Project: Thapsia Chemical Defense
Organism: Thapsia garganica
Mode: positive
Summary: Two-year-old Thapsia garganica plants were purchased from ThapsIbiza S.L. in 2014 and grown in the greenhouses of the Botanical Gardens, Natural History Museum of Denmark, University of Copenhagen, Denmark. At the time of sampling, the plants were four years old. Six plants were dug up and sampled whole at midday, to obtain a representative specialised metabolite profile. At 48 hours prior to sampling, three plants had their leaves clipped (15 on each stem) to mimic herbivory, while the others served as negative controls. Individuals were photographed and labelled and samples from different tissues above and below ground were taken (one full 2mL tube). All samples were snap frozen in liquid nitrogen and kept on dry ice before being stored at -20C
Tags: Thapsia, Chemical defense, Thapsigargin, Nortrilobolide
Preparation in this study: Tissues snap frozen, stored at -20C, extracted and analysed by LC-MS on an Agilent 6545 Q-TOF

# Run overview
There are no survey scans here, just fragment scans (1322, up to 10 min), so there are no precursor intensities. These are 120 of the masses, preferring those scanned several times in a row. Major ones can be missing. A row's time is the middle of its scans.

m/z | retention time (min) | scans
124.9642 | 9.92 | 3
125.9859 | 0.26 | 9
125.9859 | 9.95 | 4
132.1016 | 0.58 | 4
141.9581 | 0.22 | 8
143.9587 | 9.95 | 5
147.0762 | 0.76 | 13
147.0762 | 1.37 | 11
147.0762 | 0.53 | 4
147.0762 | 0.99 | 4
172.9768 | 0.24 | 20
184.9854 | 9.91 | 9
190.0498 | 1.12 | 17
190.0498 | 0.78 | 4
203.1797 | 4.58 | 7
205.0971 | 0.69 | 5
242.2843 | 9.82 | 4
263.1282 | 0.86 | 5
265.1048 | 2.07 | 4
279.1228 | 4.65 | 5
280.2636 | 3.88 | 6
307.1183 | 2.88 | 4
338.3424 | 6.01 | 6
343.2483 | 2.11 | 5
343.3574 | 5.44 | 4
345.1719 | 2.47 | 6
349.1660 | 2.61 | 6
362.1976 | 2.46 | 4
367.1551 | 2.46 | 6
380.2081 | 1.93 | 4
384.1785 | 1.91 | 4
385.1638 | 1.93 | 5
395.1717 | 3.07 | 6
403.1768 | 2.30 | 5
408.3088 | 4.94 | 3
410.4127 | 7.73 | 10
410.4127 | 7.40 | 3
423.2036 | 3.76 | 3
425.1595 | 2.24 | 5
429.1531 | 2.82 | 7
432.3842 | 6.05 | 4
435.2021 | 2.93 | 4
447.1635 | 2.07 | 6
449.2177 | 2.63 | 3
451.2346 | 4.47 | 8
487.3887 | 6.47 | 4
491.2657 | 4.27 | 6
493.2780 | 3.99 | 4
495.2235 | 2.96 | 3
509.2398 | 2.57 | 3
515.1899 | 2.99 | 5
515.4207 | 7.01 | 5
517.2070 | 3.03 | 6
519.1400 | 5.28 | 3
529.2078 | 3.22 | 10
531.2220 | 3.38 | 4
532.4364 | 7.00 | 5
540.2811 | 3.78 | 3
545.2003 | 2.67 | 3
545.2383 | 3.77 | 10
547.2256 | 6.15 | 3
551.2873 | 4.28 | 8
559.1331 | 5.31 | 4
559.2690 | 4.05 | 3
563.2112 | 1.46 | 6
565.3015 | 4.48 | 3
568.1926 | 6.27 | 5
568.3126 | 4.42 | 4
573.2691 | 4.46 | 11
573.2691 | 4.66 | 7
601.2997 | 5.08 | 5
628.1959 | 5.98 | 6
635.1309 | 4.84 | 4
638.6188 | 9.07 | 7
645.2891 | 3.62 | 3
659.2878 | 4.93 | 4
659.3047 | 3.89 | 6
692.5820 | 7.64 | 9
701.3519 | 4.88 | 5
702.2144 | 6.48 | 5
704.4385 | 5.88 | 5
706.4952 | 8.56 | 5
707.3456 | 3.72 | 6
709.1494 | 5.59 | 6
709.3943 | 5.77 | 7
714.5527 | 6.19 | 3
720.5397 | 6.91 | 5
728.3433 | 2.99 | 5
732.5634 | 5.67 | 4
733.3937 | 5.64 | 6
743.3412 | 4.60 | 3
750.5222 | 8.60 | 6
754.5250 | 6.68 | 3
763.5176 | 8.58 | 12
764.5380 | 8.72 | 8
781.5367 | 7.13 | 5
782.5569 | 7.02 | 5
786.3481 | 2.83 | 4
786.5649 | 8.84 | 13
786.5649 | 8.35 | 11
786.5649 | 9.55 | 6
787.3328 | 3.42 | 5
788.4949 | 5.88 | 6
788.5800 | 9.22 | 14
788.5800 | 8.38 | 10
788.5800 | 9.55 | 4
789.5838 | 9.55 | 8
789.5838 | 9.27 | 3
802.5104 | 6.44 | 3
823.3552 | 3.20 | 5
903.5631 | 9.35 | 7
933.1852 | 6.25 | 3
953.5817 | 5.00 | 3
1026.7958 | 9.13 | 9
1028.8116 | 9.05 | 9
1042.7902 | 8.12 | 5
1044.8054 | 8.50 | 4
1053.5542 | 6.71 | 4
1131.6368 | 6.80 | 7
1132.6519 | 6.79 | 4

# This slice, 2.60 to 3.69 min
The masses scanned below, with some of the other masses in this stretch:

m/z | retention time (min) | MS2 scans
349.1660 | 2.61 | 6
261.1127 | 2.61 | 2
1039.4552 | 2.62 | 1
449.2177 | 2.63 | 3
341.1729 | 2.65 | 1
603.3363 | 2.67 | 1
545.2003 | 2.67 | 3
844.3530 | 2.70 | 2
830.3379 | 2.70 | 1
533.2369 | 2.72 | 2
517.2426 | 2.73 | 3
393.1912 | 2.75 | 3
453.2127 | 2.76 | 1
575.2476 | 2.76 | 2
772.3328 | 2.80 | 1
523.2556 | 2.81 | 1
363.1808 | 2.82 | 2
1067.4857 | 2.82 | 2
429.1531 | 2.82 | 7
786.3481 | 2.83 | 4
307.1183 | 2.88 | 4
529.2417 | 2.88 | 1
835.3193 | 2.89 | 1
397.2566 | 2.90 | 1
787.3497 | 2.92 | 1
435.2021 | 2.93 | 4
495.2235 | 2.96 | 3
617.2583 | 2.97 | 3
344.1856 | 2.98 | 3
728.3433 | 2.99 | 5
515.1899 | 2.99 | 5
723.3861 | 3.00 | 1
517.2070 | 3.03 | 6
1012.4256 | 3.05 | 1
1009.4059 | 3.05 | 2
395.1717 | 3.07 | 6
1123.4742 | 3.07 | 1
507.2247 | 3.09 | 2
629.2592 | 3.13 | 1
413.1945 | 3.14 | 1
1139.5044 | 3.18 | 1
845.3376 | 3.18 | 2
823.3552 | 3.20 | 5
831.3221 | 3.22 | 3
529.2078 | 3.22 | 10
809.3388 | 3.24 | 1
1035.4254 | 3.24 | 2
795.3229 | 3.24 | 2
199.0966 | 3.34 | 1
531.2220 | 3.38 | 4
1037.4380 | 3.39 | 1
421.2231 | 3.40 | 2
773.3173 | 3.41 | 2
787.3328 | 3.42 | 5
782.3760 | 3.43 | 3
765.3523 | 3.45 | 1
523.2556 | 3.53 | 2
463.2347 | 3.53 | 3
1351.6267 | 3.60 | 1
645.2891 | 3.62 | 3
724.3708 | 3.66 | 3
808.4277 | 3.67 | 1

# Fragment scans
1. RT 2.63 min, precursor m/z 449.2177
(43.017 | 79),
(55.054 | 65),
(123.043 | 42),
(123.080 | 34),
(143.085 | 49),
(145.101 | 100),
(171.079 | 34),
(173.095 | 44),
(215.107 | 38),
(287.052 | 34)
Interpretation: Likely formula C24H32O8 ([M+H]+, ion C24H33O8+).
Annotated peaks:
- m/z 43.017 C2H3O+
- m/z 55.054 C4H7+
- m/z 123.043 C7H7O2+
- m/z 123.080 C8H11O+
- m/z 143.085 C11H11+
- m/z 145.101 C11H13+
- m/z 171.079 C12H11O+
- m/z 173.095 C12H13O+
- m/z 215.107 C14H15O2+

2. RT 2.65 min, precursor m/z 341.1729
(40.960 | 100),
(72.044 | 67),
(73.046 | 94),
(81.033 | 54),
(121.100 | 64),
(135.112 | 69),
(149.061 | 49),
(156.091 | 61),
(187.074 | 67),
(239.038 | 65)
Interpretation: Low-mass fragments fit 135.112 C5H15N2O2+, 72.044 C3H6NO+.

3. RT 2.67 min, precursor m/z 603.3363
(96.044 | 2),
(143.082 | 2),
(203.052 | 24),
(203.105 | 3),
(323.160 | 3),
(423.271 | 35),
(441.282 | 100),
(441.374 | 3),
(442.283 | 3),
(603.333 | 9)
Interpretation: Likely formula C28H52O12 ([M+Na]+, ion C28H52NaO12+).
Annotated peaks:
- m/z 203.052 C6H12NaO6+
- m/z 423.271 C22H40NaO6+
- m/z 603.333 C28H52NaO12+ (precursor)

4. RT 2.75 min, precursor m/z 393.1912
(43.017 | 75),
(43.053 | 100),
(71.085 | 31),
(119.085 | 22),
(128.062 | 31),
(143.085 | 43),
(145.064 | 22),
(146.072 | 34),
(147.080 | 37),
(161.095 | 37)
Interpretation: Likely formula C21H28O7 ([M+H]+, ion C21H29O7+).
Annotated peaks:
- m/z 43.017 C2H3O+
- m/z 43.053 C3H7+
- m/z 71.085 C5H11+
- m/z 119.085 C9H11+
- m/z 128.062 C10H8+•
- m/z 143.085 C11H11+
- m/z 145.064 C10H9O+
- m/z 146.072 C10H10O+•
- m/z 147.080 C10H11O+
- m/z 161.095 C11H13O+

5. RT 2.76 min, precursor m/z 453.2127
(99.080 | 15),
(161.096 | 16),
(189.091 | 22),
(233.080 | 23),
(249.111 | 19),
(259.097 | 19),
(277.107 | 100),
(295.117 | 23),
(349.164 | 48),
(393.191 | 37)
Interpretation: Likely formula C23H32O9 ([M+H]+, ion C23H33O9+). Likely class: Prenol lipids.
Annotated peaks:
- m/z 99.080 C6H11O+
- m/z 161.096 C11H13O+
- m/z 189.091 C12H13O2+
- m/z 233.080 C13H13O4+
- m/z 249.111 C14H17O4+
- m/z 259.097 C15H15O4+
- m/z 277.107 C15H17O5+
- m/z 295.117 C15H19O6+
- m/z 349.164 C19H25O6+
- m/z 393.191 C21H29O7+ (loss of C2H4O2)

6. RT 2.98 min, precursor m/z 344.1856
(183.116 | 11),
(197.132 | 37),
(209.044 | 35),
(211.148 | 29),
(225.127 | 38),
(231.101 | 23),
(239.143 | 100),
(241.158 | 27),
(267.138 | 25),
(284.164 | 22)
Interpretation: Ion formula C20H26NO4+; adduct and structure open.
Annotated peaks:
- m/z 183.116 C14H15+
- m/z 197.132 C15H17+
- m/z 211.148 C16H19+
- m/z 225.127 C16H17O+
- m/z 231.101 C14H15O3+
- m/z 239.143 C17H19O+
- m/z 241.158 C17H21O+
- m/z 267.138 C18H19O2+ (loss of C2H7NO2)
- m/z 284.164 C18H22NO2+ (loss of C2H4O2)

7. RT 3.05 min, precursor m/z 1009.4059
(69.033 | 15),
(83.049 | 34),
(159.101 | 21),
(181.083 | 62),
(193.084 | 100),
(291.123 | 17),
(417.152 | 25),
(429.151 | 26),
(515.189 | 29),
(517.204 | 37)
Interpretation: Best ion formula, uncertain: C52H65O20+.
Annotated peaks:
- m/z 69.033 C4H5O+
- m/z 83.049 C5H7O+
- m/z 159.101 C8H15O3+
- m/z 291.123 C16H19O5+
- m/z 417.152 C22H25O8+
- m/z 429.151 C23H25O8+
- m/z 515.189 C27H31O10+
- m/z 517.204 C27H33O10+

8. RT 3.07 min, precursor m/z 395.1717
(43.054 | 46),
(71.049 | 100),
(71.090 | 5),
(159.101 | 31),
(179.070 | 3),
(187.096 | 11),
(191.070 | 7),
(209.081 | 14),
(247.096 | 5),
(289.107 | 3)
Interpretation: Best ion formula, uncertain: C20H27O8+.
Annotated peaks:
- m/z 43.054 C3H7+
- m/z 71.049 C4H7O+
- m/z 159.101 C8H15O3+
- m/z 187.096 C9H15O4+
- m/z 191.070 C11H11O3+
- m/z 209.081 C11H13O4+
- m/z 247.096 C14H15O4+
Possible structures for C20H28O9 [M+H-H2O]+ (probability):
- CCCC(=O)OC(C)C(C)(O)C(=O)OC(C)C(O)c1cc(OC)c2c(c1)OCO2, p=18%
- other, p=82%

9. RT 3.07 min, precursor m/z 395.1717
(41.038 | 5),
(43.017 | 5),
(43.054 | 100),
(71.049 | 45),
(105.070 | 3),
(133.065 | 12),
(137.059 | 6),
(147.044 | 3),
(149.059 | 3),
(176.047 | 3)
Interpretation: Likely formula C20H26O8 ([M+H]+, ion C20H27O8+). A better scan would help confirm this.
Annotated peaks:
- m/z 41.038 C3H5+
- m/z 43.017 C2H3O+
- m/z 43.054 C3H7+
- m/z 71.049 C4H7O+
- m/z 133.065 C9H9O+
- m/z 137.059 C8H9O2+

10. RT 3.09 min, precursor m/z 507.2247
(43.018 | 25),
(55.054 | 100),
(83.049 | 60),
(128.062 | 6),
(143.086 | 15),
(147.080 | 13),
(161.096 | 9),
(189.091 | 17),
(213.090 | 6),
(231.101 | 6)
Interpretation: Best ion formula, uncertain: C26H35O10+.
Annotated peaks:
- m/z 43.018 C2H3O+
- m/z 55.054 C4H7+
- m/z 83.049 C5H7O+
- m/z 143.086 C11H11+
- m/z 147.080 C10H11O+
- m/z 161.096 C11H13O+
- m/z 189.091 C12H13O2+
- m/z 213.090 C14H13O2+
- m/z 231.101 C14H15O3+

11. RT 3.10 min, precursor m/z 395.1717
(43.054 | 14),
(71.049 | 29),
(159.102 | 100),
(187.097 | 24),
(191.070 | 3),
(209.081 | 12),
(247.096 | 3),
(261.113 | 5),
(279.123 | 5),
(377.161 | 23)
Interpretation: Best ion formula, uncertain: C20H27O8+.
Annotated peaks:
- m/z 43.054 C3H7+
- m/z 71.049 C4H7O+
- m/z 159.102 C8H15O3+
- m/z 187.097 C9H15O4+
- m/z 209.081 C11H13O4+
- m/z 261.113 C15H17O4+
- m/z 279.123 C15H19O5+
- m/z 377.161 C20H25O7+ (loss of H2O)
Possible structures for C20H28O9 [M+H-H2O]+ (probability):
- CCCC(=O)OC(C)C(C)(O)C(=O)OC(C)C(O)c1cc(OC)c2c(c1)OCO2, p=18%
- other, p=82%

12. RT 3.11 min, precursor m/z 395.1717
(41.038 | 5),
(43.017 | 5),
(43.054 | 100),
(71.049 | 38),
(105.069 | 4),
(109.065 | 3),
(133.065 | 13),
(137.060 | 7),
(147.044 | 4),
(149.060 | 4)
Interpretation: Likely formula C20H26O8 ([M+H]+, ion C20H27O8+). A better scan would help confirm this.
Annotated peaks:
- m/z 41.038 C3H5+
- m/z 43.017 C2H3O+
- m/z 43.054 C3H7+
- m/z 71.049 C4H7O+
- m/z 133.065 C9H9O+
- m/z 137.060 C8H9O2+
- m/z 149.060 C9H9O2+

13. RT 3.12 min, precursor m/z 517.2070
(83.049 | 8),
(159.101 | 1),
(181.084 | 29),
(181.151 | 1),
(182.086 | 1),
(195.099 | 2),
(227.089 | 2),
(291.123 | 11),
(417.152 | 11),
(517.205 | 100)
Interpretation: Likely formula C25H34O10 ([M+Na]+, ion C25H34NaO10+).
Annotated peaks:
- m/z 83.049 C5H7O+
- m/z 181.084 C8H14NaO3+
- m/z 195.099 C9H16NaO3+
- m/z 227.089 C9H16NaO5+
- m/z 291.123 C16H19O5+
- m/z 517.205 C25H34NaO10+ (precursor)
Possible structures for C25H34O10 [M+Na]+ (probability):
- CC=C(C)C(=O)OC(c1cc(OC)c2c(c1)OCO2)C(C)OC(=O)C(C)(O)C(C)OC(=O)CCC, p=48%
- CC=C(C)C(=O)OC(c1cc(OC)c2c(c1)OCO2)C(C)OC(=O)C(O)C(C)OC(=O)CC(C)C, p=9%
- COc1cc(C(OC(=O)C=C(C)C)C(C)OC(=O)C(O)C(C)OC(=O)CC(C)C)cc2c1OCO2, p=3%
- other, p=40%

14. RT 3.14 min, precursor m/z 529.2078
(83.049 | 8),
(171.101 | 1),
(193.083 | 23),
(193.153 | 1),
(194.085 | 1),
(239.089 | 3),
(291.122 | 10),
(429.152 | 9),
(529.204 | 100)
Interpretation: Likely Neohelmanthicin A, CC=C(C)C(=O)OC(c1cc(OC)c2c(c1)OCO2)C(C)OC(=O)C(C)(O)C(C)OC(=O)C(C)=CC (C26H34O10, [M+Na]+). Likely class: Benzodioxoles.
Annotated peaks:
- m/z 83.049 C5H7O+ from *C(=O)C(C)=CC
- m/z 193.083 C9H14NaO3+
- m/z 239.089 C10H16NaO5+
- m/z 291.122 C16H19O5+ from *C(C)C(OC(=O)C(C)=CC)c1cc(OC)c2c(c1)OCO2
- m/z 529.204 C26H34NaO10+ (precursor)
Possible structures for C26H34O10 [M+Na]+ (probability):
- Neohelmanthicin A, CC=C(C)C(=O)OC(c1cc(OC)c2c(c1)OCO2)C(C)OC(=O)C(C)(O)C(C)OC(=O)C(C)=CC, p=73%
- CC=C(C)C(=O)OC(c1cc(OC)c2c(c1)OCO2)C(C)OC(=O)C(C)(OC(=O)C(C)=CC)C(C)O, p=3%
- other, p=24%

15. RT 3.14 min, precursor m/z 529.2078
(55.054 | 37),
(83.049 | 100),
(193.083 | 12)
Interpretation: [M+Na]+ of C26H34O10; best candidate, uncertain: Neohelmanthicin A, CC=C(C)C(=O)OC(c1cc(OC)c2c(c1)OCO2)C(C)OC(=O)C(C)(O)C(C)OC(=O)C(C)=CC.
Annotated peaks:
- m/z 55.054 C4H7+
- m/z 83.049 C5H7O+
- m/z 193.083 C9H14NaO3+
Possible structures for C26H34O10 [M+Na]+ (probability):
- Neohelmanthicin A, CC=C(C)C(=O)OC(c1cc(OC)c2c(c1)OCO2)C(C)OC(=O)C(C)(O)C(C)OC(=O)C(C)=CC, p=60%
- other, p=40%

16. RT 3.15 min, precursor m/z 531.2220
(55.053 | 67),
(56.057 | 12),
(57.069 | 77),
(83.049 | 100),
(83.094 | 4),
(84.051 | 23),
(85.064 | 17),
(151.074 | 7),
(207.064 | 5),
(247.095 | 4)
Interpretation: [M+Na]+ of C26H36O10; a weak lead is CC=C(C)C(=O)OC(c1cc(OC)c2c(c1)OCO2)C(C)OC(=O)C(C)(O)C(C)OC(=O)CC(C)C or something close to it. Likely class: Benzodioxoles.
Annotated peaks:
- m/z 55.053 C4H7+
- m/z 57.069 C4H9+
- m/z 83.049 C5H7O+
- m/z 85.064 C5H9O+
- m/z 151.074 C9H11O2+
Possible structures for C26H36O10 [M+Na]+ (probability):
- CC=C(C)C(=O)OC(c1cc(OC)c2c(c1)OCO2)C(C)OC(=O)C(C)(O)C(C)OC(=O)CC(C)C, p=34%
- CC=C(C)C(=O)OC(c1cc(OC)c2c(c1)OCO2)C(C)OC(=O)C(C)(O)C(C)OC(=O)C(C)CC, p=15%
- COc1cc(C(OC(=O)C=C(C)C)C(C)OC(=O)C(C)(O)C(C)OC(=O)CC(C)C)cc2c1OCO2, p=5%
- other, p=46%

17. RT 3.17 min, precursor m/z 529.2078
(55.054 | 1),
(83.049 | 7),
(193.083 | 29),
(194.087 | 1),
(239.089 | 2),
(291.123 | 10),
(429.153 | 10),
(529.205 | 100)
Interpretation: Likely Neohelmanthicin A, CC=C(C)C(=O)OC(c1cc(OC)c2c(c1)OCO2)C(C)OC(=O)C(C)(O)C(C)OC(=O)C(C)=CC (C26H34O10, [M+Na]+). Likely class: Benzodioxoles.
Annotated peaks:
- m/z 83.049 C5H7O+ from *C(=O)C(C)=CC
- m/z 193.083 C9H14NaO3+
- m/z 239.089 C10H16NaO5+
- m/z 291.123 C16H19O5+ from *C(C)C(OC(=O)C(C)=CC)c1cc(OC)c2c(c1)OCO2
- m/z 529.205 C26H34NaO10+ (precursor)
Possible structures for C26H34O10 [M+Na]+ (probability):
- Neohelmanthicin A, CC=C(C)C(=O)OC(c1cc(OC)c2c(c1)OCO2)C(C)OC(=O)C(C)(O)C(C)OC(=O)C(C)=CC, p=73%
- CC=C(C)C(=O)OC(c1cc(OC)c2c(c1)OCO2)C(C)OC(=O)C(C)(OC(=O)C(C)=CC)C(C)O, p=3%
- other, p=24%

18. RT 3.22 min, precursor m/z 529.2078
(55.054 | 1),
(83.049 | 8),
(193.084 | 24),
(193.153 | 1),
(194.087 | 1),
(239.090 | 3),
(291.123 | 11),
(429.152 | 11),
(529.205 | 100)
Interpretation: Likely Neohelmanthicin A, CC=C(C)C(=O)OC(c1cc(OC)c2c(c1)OCO2)C(C)OC(=O)C(C)(O)C(C)OC(=O)C(C)=CC (C26H34O10, [M+Na]+). Likely class: Benzodioxoles.
Annotated peaks:
- m/z 55.054 C4H7+ from *C(C)=CC
- m/z 83.049 C5H7O+ from *C(=O)C(C)=CC
- m/z 193.084 C9H14NaO3+
- m/z 291.123 C16H19O5+ from *C(C)C(OC(=O)C(C)=CC)c1cc(OC)c2c(c1)OCO2
- m/z 529.205 C26H34NaO10+ (precursor)
Possible structures for C26H34O10 [M+Na]+ (probability):
- Neohelmanthicin A, CC=C(C)C(=O)OC(c1cc(OC)c2c(c1)OCO2)C(C)OC(=O)C(C)(O)C(C)OC(=O)C(C)=CC, p=73%
- CC=C(C)C(=O)OC(c1cc(OC)c2c(c1)OCO2)C(C)OC(=O)C(C)(OC(=O)C(C)=CC)C(C)O, p=3%
- other, p=24%

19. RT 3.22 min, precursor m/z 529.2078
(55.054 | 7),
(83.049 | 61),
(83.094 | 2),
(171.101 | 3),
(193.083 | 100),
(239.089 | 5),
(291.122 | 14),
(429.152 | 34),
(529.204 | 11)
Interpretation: Likely Neohelmanthicin A, CC=C(C)C(=O)OC(c1cc(OC)c2c(c1)OCO2)C(C)OC(=O)C(C)(O)C(C)OC(=O)C(C)=CC (C26H34O10, [M+Na]+). Likely class: Benzodioxoles.
Annotated peaks:
- m/z 55.054 C4H7+ from *C(C)=CC
- m/z 83.049 C5H7O+ from *C(=O)C(C)=CC
- m/z 193.083 C9H14NaO3+
- m/z 291.122 C16H19O5+ from *C(C)C(OC(=O)C(C)=CC)c1cc(OC)c2c(c1)OCO2
- m/z 529.204 C26H34NaO10+ (precursor)
Possible structures for C26H34O10 [M+Na]+ (probability):
- Neohelmanthicin A, CC=C(C)C(=O)OC(c1cc(OC)c2c(c1)OCO2)C(C)OC(=O)C(C)(O)C(C)OC(=O)C(C)=CC, p=73%
- CC=C(C)C(=O)OC(c1cc(OC)c2c(c1)OCO2)C(C)OC(=O)C(C)(OC(=O)C(C)=CC)C(C)O, p=3%
- other, p=24%

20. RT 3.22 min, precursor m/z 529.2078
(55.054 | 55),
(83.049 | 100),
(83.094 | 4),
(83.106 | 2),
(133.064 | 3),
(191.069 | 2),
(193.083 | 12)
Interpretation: [M+Na]+ of C26H34O10; best candidate, uncertain: Neohelmanthicin A, CC=C(C)C(=O)OC(c1cc(OC)c2c(c1)OCO2)C(C)OC(=O)C(C)(O)C(C)OC(=O)C(C)=CC.
Annotated peaks:
- m/z 55.054 C4H7+
- m/z 83.049 C5H7O+
- m/z 193.083 C9H14NaO3+
Possible structures for C26H34O10 [M+Na]+ (probability):
- Neohelmanthicin A, CC=C(C)C(=O)OC(c1cc(OC)c2c(c1)OCO2)C(C)OC(=O)C(C)(O)C(C)OC(=O)C(C)=CC, p=60%
- other, p=40%

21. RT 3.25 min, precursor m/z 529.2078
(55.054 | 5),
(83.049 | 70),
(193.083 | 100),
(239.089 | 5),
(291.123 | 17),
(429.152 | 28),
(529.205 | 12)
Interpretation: Likely Neohelmanthicin A, CC=C(C)C(=O)OC(c1cc(OC)c2c(c1)OCO2)C(C)OC(=O)C(C)(O)C(C)OC(=O)C(C)=CC (C26H34O10, [M+Na]+). Likely class: Benzodioxoles.
Annotated peaks:
- m/z 55.054 C4H7+ from *C(C)=CC
- m/z 83.049 C5H7O+ from *C(=O)C(C)=CC
- m/z 193.083 C9H14NaO3+
- m/z 291.123 C16H19O5+ from *C(C)C(OC(=O)C(C)=CC)c1cc(OC)c2c(c1)OCO2
- m/z 529.205 C26H34NaO10+ (precursor)
Possible structures for C26H34O10 [M+Na]+ (probability):
- Neohelmanthicin A, CC=C(C)C(=O)OC(c1cc(OC)c2c(c1)OCO2)C(C)OC(=O)C(C)(O)C(C)OC(=O)C(C)=CC, p=73%
- CC=C(C)C(=O)OC(c1cc(OC)c2c(c1)OCO2)C(C)OC(=O)C(C)(OC(=O)C(C)=CC)C(C)O, p=3%
- other, p=24%

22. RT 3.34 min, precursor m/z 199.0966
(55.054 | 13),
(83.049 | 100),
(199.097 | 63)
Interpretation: Ion formula C10H15O4+; adduct and structure open.
Annotated peaks:
- m/z 55.054 C4H7+
- m/z 83.049 C5H7O+
- m/z 199.097 C10H15O4+ (precursor)

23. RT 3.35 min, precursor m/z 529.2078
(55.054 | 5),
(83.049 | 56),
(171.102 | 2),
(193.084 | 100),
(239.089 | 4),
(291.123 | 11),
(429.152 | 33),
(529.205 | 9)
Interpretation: Likely Neohelmanthicin A, CC=C(C)C(=O)OC(c1cc(OC)c2c(c1)OCO2)C(C)OC(=O)C(C)(O)C(C)OC(=O)C(C)=CC (C26H34O10, [M+Na]+). Likely class: Benzodioxoles.
Annotated peaks:
- m/z 55.054 C4H7+ from *C(C)=CC
- m/z 83.049 C5H7O+ from *C(=O)C(C)=CC
- m/z 193.084 C9H14NaO3+
- m/z 291.123 C16H19O5+ from *C(C)C(OC(=O)C(C)=CC)c1cc(OC)c2c(c1)OCO2
- m/z 529.205 C26H34NaO10+ (precursor)
Possible structures for C26H34O10 [M+Na]+ (probability):
- Neohelmanthicin A, CC=C(C)C(=O)OC(c1cc(OC)c2c(c1)OCO2)C(C)OC(=O)C(C)(O)C(C)OC(=O)C(C)=CC, p=73%
- CC=C(C)C(=O)OC(c1cc(OC)c2c(c1)OCO2)C(C)OC(=O)C(C)(OC(=O)C(C)=CC)C(C)O, p=3%
- other, p=24%

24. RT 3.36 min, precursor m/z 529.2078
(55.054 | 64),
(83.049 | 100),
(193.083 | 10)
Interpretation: [M+Na]+ of C26H34O10; best candidate, uncertain: Neohelmanthicin A, CC=C(C)C(=O)OC(c1cc(OC)c2c(c1)OCO2)C(C)OC(=O)C(C)(O)C(C)OC(=O)C(C)=CC.
Annotated peaks:
- m/z 55.054 C4H7+
- m/z 83.049 C5H7O+
- m/z 193.083 C9H14NaO3+
Possible structures for C26H34O10 [M+Na]+ (probability):
- Neohelmanthicin A, CC=C(C)C(=O)OC(c1cc(OC)c2c(c1)OCO2)C(C)OC(=O)C(C)(O)C(C)OC(=O)C(C)=CC, p=60%
- other, p=40%

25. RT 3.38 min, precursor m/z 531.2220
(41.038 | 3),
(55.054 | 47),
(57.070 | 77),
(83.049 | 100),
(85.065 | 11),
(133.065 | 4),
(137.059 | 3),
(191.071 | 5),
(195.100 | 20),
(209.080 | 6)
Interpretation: [M+Na]+ of C26H36O10; a weak lead is CC=C(C)C(=O)OC(c1cc(OC)c2c(c1)OCO2)C(C)OC(=O)C(C)(O)C(C)OC(=O)CC(C)C or something close to it. Likely class: Benzodioxoles.
Annotated peaks:
- m/z 55.054 C4H7+
- m/z 57.070 C4H9+
- m/z 83.049 C5H7O+
- m/z 85.065 C5H9O+
- m/z 191.071 C11H11O3+
- m/z 209.080 C11H13O4+
Possible structures for C26H36O10 [M+Na]+ (probability):
- CC=C(C)C(=O)OC(c1cc(OC)c2c(c1)OCO2)C(C)OC(=O)C(C)(O)C(C)OC(=O)CC(C)C, p=34%
- CC=C(C)C(=O)OC(c1cc(OC)c2c(c1)OCO2)C(C)OC(=O)C(C)(O)C(C)OC(=O)C(C)CC, p=15%
- COc1cc(C(OC(=O)C=C(C)C)C(C)OC(=O)C(C)(O)C(C)OC(=O)CC(C)C)cc2c1OCO2, p=5%
- other, p=46%

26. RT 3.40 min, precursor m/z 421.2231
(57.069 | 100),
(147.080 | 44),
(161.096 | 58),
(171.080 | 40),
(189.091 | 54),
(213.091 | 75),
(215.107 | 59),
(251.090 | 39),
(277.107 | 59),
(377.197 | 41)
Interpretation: Best ion formula, uncertain: C23H33O7+.
Annotated peaks:
- m/z 57.069 C4H9+
- m/z 147.080 C10H11O+
- m/z 161.096 C11H13O+
- m/z 171.080 C12H11O+
- m/z 189.091 C12H13O2+
- m/z 213.091 C14H13O2+
- m/z 215.107 C14H15O2+
- m/z 251.090 C13H15O5+
- m/z 277.107 C15H17O5+
- m/z 377.197 C21H29O6+ (loss of C2H4O)

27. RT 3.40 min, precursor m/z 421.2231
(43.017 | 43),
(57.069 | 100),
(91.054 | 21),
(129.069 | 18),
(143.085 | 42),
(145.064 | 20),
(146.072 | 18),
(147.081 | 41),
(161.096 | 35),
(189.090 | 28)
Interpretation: Likely formula C23H32O7 ([M+H]+, ion C23H33O7+).
Annotated peaks:
- m/z 43.017 C2H3O+
- m/z 57.069 C4H9+
- m/z 91.054 C7H7+
- m/z 129.069 C10H9+
- m/z 143.085 C11H11+
- m/z 145.064 C10H9O+
- m/z 146.072 C10H10O+•
- m/z 147.081 C10H11O+
- m/z 161.096 C11H13O+
- m/z 189.090 C12H13O2+

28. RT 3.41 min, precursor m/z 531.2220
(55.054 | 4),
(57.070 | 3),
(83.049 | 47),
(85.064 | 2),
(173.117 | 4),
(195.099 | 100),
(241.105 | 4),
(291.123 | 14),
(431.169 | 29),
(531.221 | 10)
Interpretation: [M+Na]+ of C26H36O10; a weak lead is CC=C(C)C(=O)OC(c1cc(OC)c2c(c1)OCO2)C(C)OC(=O)C(C)(O)C(C)OC(=O)CC(C)C or something close to it.
Annotated peaks:
- m/z 83.049 C5H7O+
- m/z 173.117 C9H17O3+
- m/z 195.099 C9H16NaO3+
- m/z 291.123 C16H19O5+
- m/z 531.221 C26H36NaO10+ (precursor)
Possible structures for C26H36O10 [M+Na]+ (probability):
- CC=C(C)C(=O)OC(c1cc(OC)c2c(c1)OCO2)C(C)OC(=O)C(C)(O)C(C)OC(=O)CC(C)C, p=37%
- CC=C(C)C(=O)OC(c1cc(OC)c2c(c1)OCO2)C(C)OC(=O)C(C)(O)C(C)OC(=O)C(C)CC, p=26%
- COc1cc(C(OC(=O)C=C(C)C)C(C)OC(=O)C(C)(O)C(C)OC(=O)CC(C)C)cc2c1OCO2, p=7%
- other, p=30%

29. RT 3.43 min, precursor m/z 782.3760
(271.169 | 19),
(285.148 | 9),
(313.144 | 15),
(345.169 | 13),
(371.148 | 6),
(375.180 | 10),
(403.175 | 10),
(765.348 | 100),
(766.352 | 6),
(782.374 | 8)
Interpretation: Best ion formula, uncertain: C43H52N5O9+.
Annotated peaks:
- m/z 271.169 C18H23O2+
- m/z 285.148 C18H21O3+
- m/z 765.348 C43H49N4O9+ (loss of NH3)
- m/z 782.374 C43H52N5O9+ (precursor)

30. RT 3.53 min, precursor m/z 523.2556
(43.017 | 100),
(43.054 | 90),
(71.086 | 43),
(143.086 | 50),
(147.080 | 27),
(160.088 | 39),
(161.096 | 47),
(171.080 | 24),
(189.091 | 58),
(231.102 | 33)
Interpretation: Best ion formula, uncertain: C27H39O10+.
Annotated peaks:
- m/z 43.017 C2H3O+
- m/z 43.054 C3H7+
- m/z 71.086 C5H11+
- m/z 143.086 C11H11+
- m/z 147.080 C10H11O+
- m/z 160.088 C11H12O+•
- m/z 161.096 C11H13O+
- m/z 171.080 C12H11O+
- m/z 189.091 C12H13O2+
- m/z 231.102 C14H15O3+

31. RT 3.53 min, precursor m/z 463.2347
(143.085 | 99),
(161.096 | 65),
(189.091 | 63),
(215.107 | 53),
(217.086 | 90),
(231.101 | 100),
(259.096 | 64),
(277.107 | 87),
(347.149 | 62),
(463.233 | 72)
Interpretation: Best ion formula, uncertain: C25H35O8+. A better scan would help confirm this.
Annotated peaks:
- m/z 143.085 C11H11+
- m/z 161.096 C11H13O+
- m/z 189.091 C12H13O2+
- m/z 215.107 C14H15O2+
- m/z 217.086 C13H13O3+
- m/z 231.101 C14H15O3+
- m/z 259.096 C15H15O4+
- m/z 277.107 C15H17O5+
- m/z 347.149 C19H23O6+
- m/z 463.233 C25H35O8+ (precursor)

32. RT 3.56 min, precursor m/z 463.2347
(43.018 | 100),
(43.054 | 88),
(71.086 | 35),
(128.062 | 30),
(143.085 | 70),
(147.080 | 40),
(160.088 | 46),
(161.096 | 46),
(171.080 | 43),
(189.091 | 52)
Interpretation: Best ion formula, uncertain: C25H35O8+. A better scan would help confirm this.
Annotated peaks:
- m/z 43.018 C2H3O+
- m/z 43.054 C3H7+
- m/z 71.086 C5H11+
- m/z 128.062 C10H8+•
- m/z 143.085 C11H11+
- m/z 147.080 C10H11O+
- m/z 160.088 C11H12O+•
- m/z 161.096 C11H13O+
- m/z 171.080 C12H11O+
- m/z 189.091 C12H13O2+

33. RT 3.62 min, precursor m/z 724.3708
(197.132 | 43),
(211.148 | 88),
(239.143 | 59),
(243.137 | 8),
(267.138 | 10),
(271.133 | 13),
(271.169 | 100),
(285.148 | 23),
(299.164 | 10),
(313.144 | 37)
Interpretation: Ranked ion formulas (unconfirmed): C40H54NO11+ 0.17; C33H58NO16+ 0.09.

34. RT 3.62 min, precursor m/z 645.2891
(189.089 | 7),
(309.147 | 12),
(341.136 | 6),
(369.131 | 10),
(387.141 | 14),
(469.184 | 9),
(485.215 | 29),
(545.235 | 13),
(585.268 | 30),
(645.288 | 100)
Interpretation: Likely formula C32H46O12 ([M+Na]+, ion C32H46NaO12+). Likely class: Carboxylic acids and derivatives.
Annotated peaks:
- m/z 469.184 C24H30NaO8+
- m/z 645.288 C32H46NaO12+ (precursor)
Possible structures for C32H46O12 [M+Na]+ (probability):
- thapsigargicin, CC=C(C)C(=O)OC1C(C)=C2C(C1OC(=O)CCCCC)C(C)(OC(C)=O)CC(OC(=O)CCC)C1(O)C2OC(=O)C1(C)O, p=43%
- CC=C(C)C(=O)OC1C(C)=C2C(C1OC(=O)CCCCCCC)C(C)(OC(C)=O)CC(OC(C)=O)C1(O)C2OC(=O)C1(C)O, p=8%
- CC=C(C)C(=O)OC1C(C)=C2C(C1OC(=O)CCCC)C(C)(OC(C)=O)CC(OC(=O)C(C)CC)C1(O)C2OC(=O)C1(C)O, p=5%
- other, p=44%

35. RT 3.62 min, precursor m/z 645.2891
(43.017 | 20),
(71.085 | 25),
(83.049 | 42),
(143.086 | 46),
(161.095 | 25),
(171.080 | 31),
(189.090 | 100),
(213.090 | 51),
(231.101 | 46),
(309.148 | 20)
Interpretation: [M+Na]+ of C32H46O12; a weak lead is thapsigargicin, CC=C(C)C(=O)OC1C(C)=C2C(C1OC(=O)CCCCC)C(C)(OC(C)=O)CC(OC(=O)CCC)C1(O)C2OC(=O)C1(C)O or something close to it. Likely class: Carboxylic acids and derivatives. This ion alone may not settle the call.
Annotated peaks:
- m/z 43.017 C2H3O+
- m/z 71.085 C5H11+
- m/z 83.049 C5H7O+
- m/z 143.086 C11H11+
- m/z 161.095 C11H13O+
- m/z 171.080 C12H11O+
- m/z 189.090 C12H13O2+
- m/z 213.090 C14H13O2+
- m/z 231.101 C14H15O3+
- m/z 309.148 C20H21O3+

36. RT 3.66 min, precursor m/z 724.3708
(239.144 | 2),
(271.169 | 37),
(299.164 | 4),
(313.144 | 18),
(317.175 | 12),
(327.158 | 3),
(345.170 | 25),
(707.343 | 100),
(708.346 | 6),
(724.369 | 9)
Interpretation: Ranked ion formulas (unconfirmed): C40H54NO11+ 0.39; C33H58NO16+ 0.24. Neutral losses: NH3 to 707.343.

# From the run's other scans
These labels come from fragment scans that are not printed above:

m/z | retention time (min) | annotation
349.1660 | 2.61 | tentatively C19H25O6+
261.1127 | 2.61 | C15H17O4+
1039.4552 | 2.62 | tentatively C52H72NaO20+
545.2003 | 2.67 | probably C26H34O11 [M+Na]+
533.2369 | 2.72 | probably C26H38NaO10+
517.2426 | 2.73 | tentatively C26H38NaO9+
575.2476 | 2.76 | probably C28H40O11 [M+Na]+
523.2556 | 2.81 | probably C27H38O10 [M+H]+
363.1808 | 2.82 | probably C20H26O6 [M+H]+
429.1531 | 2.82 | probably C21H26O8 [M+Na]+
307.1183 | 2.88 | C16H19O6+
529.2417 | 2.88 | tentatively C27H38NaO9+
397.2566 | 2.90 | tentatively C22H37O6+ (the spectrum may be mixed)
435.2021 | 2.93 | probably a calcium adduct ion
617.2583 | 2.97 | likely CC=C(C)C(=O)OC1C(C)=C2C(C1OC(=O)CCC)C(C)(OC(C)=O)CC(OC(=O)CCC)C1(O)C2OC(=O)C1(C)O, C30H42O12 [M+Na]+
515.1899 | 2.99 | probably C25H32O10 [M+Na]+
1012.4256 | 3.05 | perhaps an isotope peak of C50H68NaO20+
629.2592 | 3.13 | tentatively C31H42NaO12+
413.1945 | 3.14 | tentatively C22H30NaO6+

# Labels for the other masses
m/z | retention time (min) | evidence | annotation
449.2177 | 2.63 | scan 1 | probably C24H32O8 [M+H]+
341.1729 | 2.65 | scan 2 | unlabelled
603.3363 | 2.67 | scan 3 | probably C28H52O12 [M+Na]+
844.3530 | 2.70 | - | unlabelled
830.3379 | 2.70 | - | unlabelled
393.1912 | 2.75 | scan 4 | probably C21H28O7 [M+H]+
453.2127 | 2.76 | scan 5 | probably C23H32O9 [M+H]+
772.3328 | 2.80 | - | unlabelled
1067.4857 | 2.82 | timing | probably [2M+Na]+ of the molecule that gives 523.2556 (C27H38O10)
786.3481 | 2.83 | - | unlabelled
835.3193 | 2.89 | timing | probably [2M+Na]+ of the molecule that gives 429.1531 (C21H26O8)
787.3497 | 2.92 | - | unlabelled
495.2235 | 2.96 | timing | probably [M+H]+ of the molecule that gives 517.2070 (C25H34O10)
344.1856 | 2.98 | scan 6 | C20H26NO4+
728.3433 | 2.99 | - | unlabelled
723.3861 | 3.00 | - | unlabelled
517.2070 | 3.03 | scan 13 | probably C25H34O10 [M+Na]+
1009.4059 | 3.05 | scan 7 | tentatively C52H65O20+
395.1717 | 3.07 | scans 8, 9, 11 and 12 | probably C20H26O8 [M+H]+
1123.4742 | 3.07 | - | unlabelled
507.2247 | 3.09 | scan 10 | tentatively C26H35O10+
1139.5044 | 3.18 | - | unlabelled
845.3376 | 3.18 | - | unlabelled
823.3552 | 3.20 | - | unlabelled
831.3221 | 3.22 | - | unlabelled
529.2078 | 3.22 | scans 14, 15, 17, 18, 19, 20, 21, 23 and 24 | likely Neohelmanthicin A, C26H34O10 [M+Na]+
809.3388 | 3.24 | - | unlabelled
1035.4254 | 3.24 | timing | probably [2M+Na]+ of the molecule that gives 529.2078 (likely Neohelmanthicin A)
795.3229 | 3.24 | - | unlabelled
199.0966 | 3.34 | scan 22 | C10H15O4+
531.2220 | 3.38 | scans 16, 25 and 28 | tentatively CC=C(C)C(=O)OC(c1cc(OC)c2c(c1)OCO2)C(C)OC(=O)C(C)(O)C(C)OC(=O)CC(C)C or an isomer, C26H36O10 [M+Na]+
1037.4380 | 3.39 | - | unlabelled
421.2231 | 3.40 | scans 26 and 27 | probably C23H32O7 [M+H]+
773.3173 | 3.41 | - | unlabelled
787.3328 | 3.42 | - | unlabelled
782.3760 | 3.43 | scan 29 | tentatively C43H52N5O9+
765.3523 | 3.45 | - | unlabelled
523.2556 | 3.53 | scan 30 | tentatively C27H39O10+
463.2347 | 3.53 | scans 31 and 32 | tentatively C25H35O8+
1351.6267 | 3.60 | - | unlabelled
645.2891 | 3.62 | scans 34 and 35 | tentatively thapsigargicin or an isomer, C32H46O12 [M+Na]+
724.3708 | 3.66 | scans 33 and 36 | unlabelled
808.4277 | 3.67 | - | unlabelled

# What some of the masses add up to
- At 2.81 min, 2 masses probably come from one molecule, C27H38O10: 523.2556 [M+H]+ and 1067.4857 [2M+Na]+.
- At 2.82 min, 2 masses probably come from one molecule, C21H26O8: 429.1531 [M+Na]+ and 835.3193 [2M+Na]+.
- At 3.03 min, 2 masses probably come from one molecule, C25H34O10: 517.2070 [M+Na]+ and 495.2235 [M+H]+.
- At 3.22 min, 2 masses probably come from one molecule, likely Neohelmanthicin A (C26H34O10): 529.2078 [M+Na]+ and 1035.4254 [2M+Na]+.